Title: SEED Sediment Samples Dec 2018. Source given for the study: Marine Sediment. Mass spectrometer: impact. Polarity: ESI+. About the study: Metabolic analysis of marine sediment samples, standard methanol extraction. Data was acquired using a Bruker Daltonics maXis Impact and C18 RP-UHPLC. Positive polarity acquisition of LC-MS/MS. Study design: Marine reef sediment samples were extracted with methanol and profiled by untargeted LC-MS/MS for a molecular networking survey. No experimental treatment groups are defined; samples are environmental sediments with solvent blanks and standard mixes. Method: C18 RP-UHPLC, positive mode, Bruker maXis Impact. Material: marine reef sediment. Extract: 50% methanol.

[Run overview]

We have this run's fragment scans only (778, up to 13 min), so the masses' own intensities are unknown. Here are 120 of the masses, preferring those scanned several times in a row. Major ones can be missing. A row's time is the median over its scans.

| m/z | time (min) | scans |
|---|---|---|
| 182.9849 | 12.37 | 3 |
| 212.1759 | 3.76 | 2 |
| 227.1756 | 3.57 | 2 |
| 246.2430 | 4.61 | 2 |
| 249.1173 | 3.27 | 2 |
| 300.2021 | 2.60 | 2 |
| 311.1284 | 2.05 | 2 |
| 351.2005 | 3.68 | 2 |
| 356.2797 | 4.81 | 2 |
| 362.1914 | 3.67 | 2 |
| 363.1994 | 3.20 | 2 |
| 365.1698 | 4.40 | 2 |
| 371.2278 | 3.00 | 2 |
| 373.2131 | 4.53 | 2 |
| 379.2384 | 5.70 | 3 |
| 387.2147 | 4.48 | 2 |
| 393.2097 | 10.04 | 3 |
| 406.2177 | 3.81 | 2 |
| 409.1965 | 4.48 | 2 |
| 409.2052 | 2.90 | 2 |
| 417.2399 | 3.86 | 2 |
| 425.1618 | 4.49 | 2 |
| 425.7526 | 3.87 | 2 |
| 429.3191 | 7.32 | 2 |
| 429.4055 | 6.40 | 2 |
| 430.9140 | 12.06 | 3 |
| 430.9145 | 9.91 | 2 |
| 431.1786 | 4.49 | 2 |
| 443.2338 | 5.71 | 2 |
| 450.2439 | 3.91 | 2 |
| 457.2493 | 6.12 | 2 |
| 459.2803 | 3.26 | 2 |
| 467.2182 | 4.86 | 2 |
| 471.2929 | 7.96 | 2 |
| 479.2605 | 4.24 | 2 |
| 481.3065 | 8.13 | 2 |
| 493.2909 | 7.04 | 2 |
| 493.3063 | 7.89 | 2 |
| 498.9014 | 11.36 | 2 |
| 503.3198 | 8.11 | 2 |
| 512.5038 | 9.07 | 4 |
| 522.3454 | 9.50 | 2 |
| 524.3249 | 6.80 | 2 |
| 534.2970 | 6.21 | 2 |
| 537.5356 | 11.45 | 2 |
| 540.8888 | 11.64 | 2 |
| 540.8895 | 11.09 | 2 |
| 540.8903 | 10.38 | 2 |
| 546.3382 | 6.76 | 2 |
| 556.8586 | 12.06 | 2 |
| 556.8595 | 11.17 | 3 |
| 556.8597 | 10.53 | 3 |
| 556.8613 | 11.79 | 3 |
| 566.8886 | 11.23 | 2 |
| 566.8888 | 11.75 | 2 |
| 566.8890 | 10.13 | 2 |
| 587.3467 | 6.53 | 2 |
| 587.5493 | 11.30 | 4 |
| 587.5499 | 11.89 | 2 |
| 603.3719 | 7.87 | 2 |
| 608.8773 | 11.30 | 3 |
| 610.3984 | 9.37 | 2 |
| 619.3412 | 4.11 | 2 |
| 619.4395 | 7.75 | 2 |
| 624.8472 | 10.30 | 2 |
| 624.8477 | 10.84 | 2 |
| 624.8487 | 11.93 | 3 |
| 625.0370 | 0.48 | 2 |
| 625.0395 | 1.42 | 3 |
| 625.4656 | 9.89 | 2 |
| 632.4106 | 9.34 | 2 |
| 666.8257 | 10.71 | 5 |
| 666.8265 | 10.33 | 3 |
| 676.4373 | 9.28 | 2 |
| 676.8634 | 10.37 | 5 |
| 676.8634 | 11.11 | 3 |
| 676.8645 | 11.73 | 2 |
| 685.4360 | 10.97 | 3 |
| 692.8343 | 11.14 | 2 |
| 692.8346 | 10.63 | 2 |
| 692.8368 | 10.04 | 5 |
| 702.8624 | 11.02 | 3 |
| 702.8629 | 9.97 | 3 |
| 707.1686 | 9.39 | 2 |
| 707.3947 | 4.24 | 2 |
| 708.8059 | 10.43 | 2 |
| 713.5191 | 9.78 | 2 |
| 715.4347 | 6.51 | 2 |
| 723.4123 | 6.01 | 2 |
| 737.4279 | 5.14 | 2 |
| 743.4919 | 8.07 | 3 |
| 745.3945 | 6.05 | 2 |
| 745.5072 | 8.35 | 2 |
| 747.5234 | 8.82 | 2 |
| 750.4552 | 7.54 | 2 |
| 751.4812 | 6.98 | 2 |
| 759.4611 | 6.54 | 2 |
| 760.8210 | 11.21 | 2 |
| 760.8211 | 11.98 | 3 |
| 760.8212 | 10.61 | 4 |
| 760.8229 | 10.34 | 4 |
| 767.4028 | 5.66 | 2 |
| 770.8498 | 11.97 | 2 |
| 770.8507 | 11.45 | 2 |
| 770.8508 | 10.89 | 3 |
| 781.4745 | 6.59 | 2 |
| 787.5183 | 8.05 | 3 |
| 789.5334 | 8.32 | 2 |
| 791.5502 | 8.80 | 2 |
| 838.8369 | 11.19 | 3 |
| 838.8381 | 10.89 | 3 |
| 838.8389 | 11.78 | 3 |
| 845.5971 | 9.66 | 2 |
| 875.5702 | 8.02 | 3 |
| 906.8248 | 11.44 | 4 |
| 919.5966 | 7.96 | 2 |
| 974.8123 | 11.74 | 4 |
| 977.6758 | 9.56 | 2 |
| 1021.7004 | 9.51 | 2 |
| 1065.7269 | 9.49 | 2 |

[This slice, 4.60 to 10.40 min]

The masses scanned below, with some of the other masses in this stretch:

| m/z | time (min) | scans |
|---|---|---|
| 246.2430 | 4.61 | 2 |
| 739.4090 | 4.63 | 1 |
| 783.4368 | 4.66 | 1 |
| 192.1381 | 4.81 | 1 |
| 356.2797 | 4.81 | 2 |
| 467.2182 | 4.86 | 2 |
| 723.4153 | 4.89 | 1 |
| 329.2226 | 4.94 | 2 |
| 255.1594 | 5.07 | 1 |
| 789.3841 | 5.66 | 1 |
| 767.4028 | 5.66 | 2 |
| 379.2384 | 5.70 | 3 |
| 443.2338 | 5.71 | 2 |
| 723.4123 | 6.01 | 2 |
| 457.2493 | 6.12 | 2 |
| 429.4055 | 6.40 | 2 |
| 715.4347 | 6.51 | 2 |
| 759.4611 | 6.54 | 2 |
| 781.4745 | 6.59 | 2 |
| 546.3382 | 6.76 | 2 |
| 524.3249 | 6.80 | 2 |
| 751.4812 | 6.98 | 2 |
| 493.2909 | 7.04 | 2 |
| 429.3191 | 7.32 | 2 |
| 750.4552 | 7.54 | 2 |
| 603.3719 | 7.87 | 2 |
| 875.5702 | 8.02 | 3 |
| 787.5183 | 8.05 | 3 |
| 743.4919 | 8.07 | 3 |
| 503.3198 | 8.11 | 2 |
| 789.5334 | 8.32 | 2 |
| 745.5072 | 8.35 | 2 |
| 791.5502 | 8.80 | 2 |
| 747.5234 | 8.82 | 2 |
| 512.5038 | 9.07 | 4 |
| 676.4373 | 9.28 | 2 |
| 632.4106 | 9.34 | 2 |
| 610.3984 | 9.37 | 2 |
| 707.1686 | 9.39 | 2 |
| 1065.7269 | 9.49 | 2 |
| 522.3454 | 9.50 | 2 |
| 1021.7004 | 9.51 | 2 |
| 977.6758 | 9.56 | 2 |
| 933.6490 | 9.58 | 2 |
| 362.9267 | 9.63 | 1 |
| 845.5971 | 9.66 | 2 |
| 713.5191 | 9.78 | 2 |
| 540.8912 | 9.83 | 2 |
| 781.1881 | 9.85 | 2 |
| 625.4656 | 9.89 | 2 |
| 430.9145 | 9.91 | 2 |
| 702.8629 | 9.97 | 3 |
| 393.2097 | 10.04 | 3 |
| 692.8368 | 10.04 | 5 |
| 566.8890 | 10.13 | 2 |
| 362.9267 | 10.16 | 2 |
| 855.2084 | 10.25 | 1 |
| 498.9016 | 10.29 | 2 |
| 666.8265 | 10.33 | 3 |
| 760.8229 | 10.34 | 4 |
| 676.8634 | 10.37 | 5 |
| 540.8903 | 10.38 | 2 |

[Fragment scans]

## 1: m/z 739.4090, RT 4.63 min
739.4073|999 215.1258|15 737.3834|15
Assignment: Likely formula C33H64O16 ([M+Na]+, ion C33H64NaO16+). This ion alone may not settle the call.
Assigned peaks: m/z 739.4073 C33H64NaO16+ (precursor); m/z 215.1258 C9H20NaO4+

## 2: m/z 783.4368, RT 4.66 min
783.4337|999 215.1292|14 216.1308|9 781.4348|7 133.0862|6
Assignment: Tentative composition C35H68NaO17+. This ion alone may not settle the call.

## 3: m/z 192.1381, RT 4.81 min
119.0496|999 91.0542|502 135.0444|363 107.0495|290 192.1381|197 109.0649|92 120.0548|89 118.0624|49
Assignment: Composition C12H18NO+; not identified further. Likely class: Benzene and substituted derivatives.
Assigned peaks: m/z 192.1381 C12H18NO+ (precursor); m/z 119.0496 C8H7O+ loss of C4H11N; m/z 109.0649 C7H9O+ loss of C5H9N; m/z 107.0495 C7H7O+ loss of C5H11N; m/z 91.0542 C7H7+

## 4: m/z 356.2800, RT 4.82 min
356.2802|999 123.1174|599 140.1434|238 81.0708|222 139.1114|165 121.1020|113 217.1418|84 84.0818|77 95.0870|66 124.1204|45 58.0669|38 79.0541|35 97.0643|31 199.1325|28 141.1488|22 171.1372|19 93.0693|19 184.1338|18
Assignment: Likely formula C20H37NO4 ([M+H]+, ion C20H38NO4+). Likely class: Fatty Acyls.
Structure candidates for C20H37NO4 [M+H]+, most likely first: COC(=O)CCCCCCCCC(=O)OC1CC(C)(C)NC(C)(C)C1 (in silico), p=0.20; none of these, p=0.80
Assigned peaks: m/z 356.2802 C20H38NO4+ (precursor); m/z 199.1325 C11H19O3+; m/z 140.1434 C9H18N+; m/z 139.1114 C9H15O+; m/z 123.1174 C9H15+; m/z 121.1020 C9H13+; m/z 97.0643 C6H9O+; m/z 79.0541 C6H7+

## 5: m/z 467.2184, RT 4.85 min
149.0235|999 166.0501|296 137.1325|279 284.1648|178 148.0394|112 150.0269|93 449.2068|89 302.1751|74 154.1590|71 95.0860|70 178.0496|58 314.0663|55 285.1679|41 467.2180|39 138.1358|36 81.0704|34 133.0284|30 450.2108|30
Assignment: Likely formula C26H30N2O6 ([M+H]+, ion C26H31N2O6+).
Assigned peaks: m/z 467.2180 C26H31N2O6+ (precursor); m/z 449.2068 C26H29N2O5+ loss of H2O; m/z 314.0663 C16H12NO6+; m/z 302.1751 C18H24NO3+; m/z 284.1648 C18H22NO2+; m/z 178.0496 C9H8NO3+; m/z 166.0501 C8H8NO3+; m/z 154.1590 C10H20N+; m/z 149.0235 C8H5O3+; m/z 148.0394 C8H6NO2+; m/z 137.1325 C10H17+; m/z 95.0860 C7H11+

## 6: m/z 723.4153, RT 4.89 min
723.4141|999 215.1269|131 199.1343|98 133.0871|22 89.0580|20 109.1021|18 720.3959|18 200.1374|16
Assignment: Tentative composition C35H63O15+. This scan alone may not settle the call.

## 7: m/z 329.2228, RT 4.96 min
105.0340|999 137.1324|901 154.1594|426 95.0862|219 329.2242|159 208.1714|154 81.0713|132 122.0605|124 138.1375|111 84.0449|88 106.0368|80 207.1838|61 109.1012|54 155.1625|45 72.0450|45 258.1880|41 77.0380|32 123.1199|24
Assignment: Likely formula C20H28N2O2 ([M+H]+, ion C20H29N2O2+). Likely class: Benzene and substituted derivatives.
Structure candidates for C20H28N2O2 [M+H]+, most likely first: C=CC(=O)NC1CC(C)(C)CC(C)(CNC(=O)c2ccccc2)C1 (in silico), p=0.17; none of these, p=0.83
Assigned peaks: m/z 329.2242 C20H29N2O2+ (precursor); m/z 154.1594 C10H20N+; m/z 137.1324 C10H17+; m/z 122.0605 C7H8NO+; m/z 109.1012 C8H13+; m/z 105.0340 C7H5O+; m/z 95.0862 C7H11+; m/z 84.0449 C4H6NO+; m/z 72.0450 C3H6NO+

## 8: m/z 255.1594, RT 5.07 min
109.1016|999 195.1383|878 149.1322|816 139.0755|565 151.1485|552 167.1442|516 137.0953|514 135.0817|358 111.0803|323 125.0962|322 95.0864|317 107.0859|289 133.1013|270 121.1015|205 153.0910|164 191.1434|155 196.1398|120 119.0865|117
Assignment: Composition C14H23O4+; not identified further.
Assigned peaks: m/z 195.1383 C12H19O2+ loss of C2H4O2; m/z 191.1434 C13H19O+ loss of CH2O2 + H2O; m/z 153.0910 C9H13O2+; m/z 151.1485 C11H19+; m/z 149.1322 C11H17+; m/z 139.0755 C8H11O2+; m/z 137.0953 C9H13O+; m/z 133.1013 C10H13+; m/z 125.0962 C8H13O+; m/z 121.1015 C9H13+; m/z 111.0803 C7H11O+; m/z 109.1016 C8H13+; m/z 107.0859 C8H11+; m/z 95.0864 C7H11+

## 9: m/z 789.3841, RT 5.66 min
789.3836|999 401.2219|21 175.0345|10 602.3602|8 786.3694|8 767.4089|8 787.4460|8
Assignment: Likely formula C44H54N4O8 ([M+Na]+, ion C44H54N4NaO8+). This ion alone may not settle the call.
Assigned peaks: m/z 789.3836 C44H54N4NaO8+ (precursor); m/z 401.2219 C26H29N2O2+; m/z 175.0345 C5H7N2O5+

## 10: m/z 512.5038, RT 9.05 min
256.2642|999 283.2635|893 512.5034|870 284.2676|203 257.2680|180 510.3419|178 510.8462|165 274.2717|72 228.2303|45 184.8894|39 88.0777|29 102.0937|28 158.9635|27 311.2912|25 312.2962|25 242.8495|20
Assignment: Composition C32H66NO3+; not identified further. This scan alone may not settle the call.
Assigned peaks: m/z 512.5034 C32H66NO3+ (precursor); m/z 283.2635 C18H35O2+; m/z 256.2642 C16H34NO+

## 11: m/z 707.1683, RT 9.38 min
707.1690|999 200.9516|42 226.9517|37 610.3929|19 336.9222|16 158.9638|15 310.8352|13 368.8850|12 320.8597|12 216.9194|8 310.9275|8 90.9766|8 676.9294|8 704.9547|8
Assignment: Likely siloxane background ion. This scan alone may not settle the call.

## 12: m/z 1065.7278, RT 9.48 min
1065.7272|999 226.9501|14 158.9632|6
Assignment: Tentative composition C56H105O18+. This ion alone may not settle the call.

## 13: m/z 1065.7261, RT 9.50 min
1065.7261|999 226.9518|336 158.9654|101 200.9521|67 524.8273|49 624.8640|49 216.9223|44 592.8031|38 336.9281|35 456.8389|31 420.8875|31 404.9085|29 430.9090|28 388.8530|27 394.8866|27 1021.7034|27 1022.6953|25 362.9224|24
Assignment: Tentative composition C56H105O18+. This ion alone may not settle the call.

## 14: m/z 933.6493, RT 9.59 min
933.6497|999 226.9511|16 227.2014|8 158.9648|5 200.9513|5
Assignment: Tentative composition C48H94NaO15+. This ion alone may not settle the call.

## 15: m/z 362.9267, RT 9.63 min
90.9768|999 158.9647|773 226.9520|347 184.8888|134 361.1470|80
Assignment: Likely salt cluster ion.

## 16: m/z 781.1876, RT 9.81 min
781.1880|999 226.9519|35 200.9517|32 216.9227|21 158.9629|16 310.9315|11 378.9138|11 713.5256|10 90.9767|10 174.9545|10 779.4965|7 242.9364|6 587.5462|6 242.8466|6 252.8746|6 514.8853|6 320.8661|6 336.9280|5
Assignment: Likely siloxane background ion. This scan alone may not settle the call.

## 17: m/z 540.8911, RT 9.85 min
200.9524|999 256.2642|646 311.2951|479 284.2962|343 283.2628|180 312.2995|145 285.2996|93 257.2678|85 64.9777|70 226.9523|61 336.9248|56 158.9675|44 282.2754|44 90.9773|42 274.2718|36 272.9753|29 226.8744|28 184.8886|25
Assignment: Likely inorganic or metal-containing ion.

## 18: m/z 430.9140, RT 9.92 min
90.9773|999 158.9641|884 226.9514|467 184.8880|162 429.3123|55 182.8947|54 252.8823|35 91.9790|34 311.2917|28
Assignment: Likely salt cluster ion.

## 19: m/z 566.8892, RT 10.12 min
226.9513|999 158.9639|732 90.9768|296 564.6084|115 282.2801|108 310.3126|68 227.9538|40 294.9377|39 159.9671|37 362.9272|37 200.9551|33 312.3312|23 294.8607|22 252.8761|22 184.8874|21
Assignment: Likely salt cluster ion.

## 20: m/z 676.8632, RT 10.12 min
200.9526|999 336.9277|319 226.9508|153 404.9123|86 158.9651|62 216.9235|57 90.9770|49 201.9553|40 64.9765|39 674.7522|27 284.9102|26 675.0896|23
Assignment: Likely inorganic or metal-containing ion.

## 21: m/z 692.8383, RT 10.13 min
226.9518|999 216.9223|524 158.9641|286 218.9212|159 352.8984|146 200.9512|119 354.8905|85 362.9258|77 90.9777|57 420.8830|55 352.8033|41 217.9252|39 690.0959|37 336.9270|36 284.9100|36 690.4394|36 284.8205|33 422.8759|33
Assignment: Likely inorganic or metal-containing ion.

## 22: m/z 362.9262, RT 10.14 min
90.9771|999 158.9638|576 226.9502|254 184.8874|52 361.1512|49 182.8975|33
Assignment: Likely salt cluster ion.

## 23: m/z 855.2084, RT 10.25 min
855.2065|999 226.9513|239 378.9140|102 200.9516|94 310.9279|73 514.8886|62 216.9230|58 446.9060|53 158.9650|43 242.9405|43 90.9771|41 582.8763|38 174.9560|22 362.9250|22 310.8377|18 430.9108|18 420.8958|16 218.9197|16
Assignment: Likely siloxane background ion. This scan alone may not settle the call.

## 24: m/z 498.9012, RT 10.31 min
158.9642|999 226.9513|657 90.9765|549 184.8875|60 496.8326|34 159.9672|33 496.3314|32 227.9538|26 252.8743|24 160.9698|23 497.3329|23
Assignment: Likely salt cluster ion.

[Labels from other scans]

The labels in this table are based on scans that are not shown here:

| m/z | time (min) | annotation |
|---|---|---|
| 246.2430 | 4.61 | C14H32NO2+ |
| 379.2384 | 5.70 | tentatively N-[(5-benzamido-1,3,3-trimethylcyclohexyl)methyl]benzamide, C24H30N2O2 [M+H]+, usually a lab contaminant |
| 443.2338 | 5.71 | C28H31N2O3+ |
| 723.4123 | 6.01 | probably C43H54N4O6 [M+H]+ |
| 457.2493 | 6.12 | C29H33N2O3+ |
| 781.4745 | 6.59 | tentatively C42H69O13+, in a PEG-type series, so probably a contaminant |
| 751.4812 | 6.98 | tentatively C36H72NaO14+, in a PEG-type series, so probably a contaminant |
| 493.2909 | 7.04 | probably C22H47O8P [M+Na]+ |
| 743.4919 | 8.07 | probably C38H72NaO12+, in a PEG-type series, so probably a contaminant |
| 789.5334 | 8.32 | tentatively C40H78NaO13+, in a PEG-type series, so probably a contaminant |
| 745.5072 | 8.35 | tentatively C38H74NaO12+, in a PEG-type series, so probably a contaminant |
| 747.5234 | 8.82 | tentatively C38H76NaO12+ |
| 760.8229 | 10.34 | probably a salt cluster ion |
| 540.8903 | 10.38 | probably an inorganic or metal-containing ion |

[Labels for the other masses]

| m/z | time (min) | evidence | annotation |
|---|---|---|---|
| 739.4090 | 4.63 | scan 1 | probably C33H64O16 [M+Na]+ |
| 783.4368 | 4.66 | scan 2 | tentatively C35H68NaO17+ |
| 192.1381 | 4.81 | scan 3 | C12H18NO+ |
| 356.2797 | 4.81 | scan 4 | probably C20H37NO4 [M+H]+ |
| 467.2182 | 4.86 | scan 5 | probably C26H30N2O6 [M+H]+ |
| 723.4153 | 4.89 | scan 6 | tentatively C35H63O15+ |
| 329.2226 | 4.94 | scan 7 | probably C20H28N2O2 [M+H]+ |
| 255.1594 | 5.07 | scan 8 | C14H23O4+ |
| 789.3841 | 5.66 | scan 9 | probably C44H54N4O8 [M+Na]+ |
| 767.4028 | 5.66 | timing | probably [M+H]+ of the molecule that gives 789.3841 (C44H54N4O8) |
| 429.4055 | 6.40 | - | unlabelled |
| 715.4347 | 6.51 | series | likely a PEG-type polymer or detergent, in a series 44.026 Da apart in neutral mass |
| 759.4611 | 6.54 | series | likely a PEG-type polymer or detergent, in a series 44.026 Da apart in neutral mass |
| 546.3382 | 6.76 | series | likely a PEG-type polymer or detergent, in a series 44.026 Da apart in neutral mass |
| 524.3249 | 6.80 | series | likely a PEG-type polymer or detergent, in a series 44.026 Da apart in neutral mass |
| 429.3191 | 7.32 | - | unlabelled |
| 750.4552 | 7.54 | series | likely a PEG-type polymer or detergent, in a series 44.026 Da apart in neutral mass |
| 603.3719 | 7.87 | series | likely a PEG-type polymer or detergent, in a series 44.026 Da apart in neutral mass |
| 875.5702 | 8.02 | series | likely a PEG-type polymer or detergent, in a series 44.026 Da apart in neutral mass |
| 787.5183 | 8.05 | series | likely a PEG-type polymer or detergent, in a series 44.026 Da apart in neutral mass |
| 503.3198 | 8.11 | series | likely a PEG-type polymer or detergent, in a series 44.026 Da apart in neutral mass |
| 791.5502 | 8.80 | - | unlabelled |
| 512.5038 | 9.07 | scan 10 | probably C32H66NO3+ |
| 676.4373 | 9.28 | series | likely a PEG-type polymer or detergent, in a series 44.026 Da apart in neutral mass |
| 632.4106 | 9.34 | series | likely a PEG-type polymer or detergent, in a series 44.026 Da apart in neutral mass |
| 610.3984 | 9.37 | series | likely a PEG-type polymer or detergent, in a series 44.026 Da apart in neutral mass |
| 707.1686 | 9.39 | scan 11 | probably a siloxane background ion |
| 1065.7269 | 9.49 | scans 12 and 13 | tentatively C56H105O18+, in a PEG-type series, so probably a contaminant |
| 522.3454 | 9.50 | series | likely a PEG-type polymer or detergent, in a series 44.026 Da apart in neutral mass |
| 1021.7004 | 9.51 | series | likely a PEG-type polymer or detergent, in a series 44.026 Da apart in neutral mass |
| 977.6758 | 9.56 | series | likely a PEG-type polymer or detergent, in a series 44.026 Da apart in neutral mass |
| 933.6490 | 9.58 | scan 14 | tentatively C48H94NaO15+, in a PEG-type series, so probably a contaminant |
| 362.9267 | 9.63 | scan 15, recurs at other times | probably a salt cluster ion (perhaps background, or a peak's tail) |
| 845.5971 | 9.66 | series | likely a PEG-type polymer or detergent, in a series 44.026 Da apart in neutral mass |
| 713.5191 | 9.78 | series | likely a PEG-type polymer or detergent, in a series 44.026 Da apart in neutral mass |
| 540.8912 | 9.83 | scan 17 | probably an inorganic or metal-containing ion |
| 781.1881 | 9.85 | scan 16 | probably a siloxane background ion |
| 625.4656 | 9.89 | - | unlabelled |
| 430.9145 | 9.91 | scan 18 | probably a salt cluster ion |
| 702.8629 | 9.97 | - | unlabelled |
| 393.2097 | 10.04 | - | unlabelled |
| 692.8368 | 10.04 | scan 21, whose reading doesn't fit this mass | unlabelled |
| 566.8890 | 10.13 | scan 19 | probably a salt cluster ion |
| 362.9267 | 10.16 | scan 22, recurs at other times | probably a salt cluster ion (perhaps background, or a peak's tail) |
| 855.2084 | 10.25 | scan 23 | probably a siloxane background ion |
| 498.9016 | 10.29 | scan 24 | probably a salt cluster ion |
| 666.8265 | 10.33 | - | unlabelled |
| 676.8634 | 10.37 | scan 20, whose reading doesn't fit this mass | unlabelled |

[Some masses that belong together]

- At 5.66 min, 2 masses probably come from one molecule, C44H54N4O8: 789.3841 [M+Na]+ and 767.4028 [M+H]+.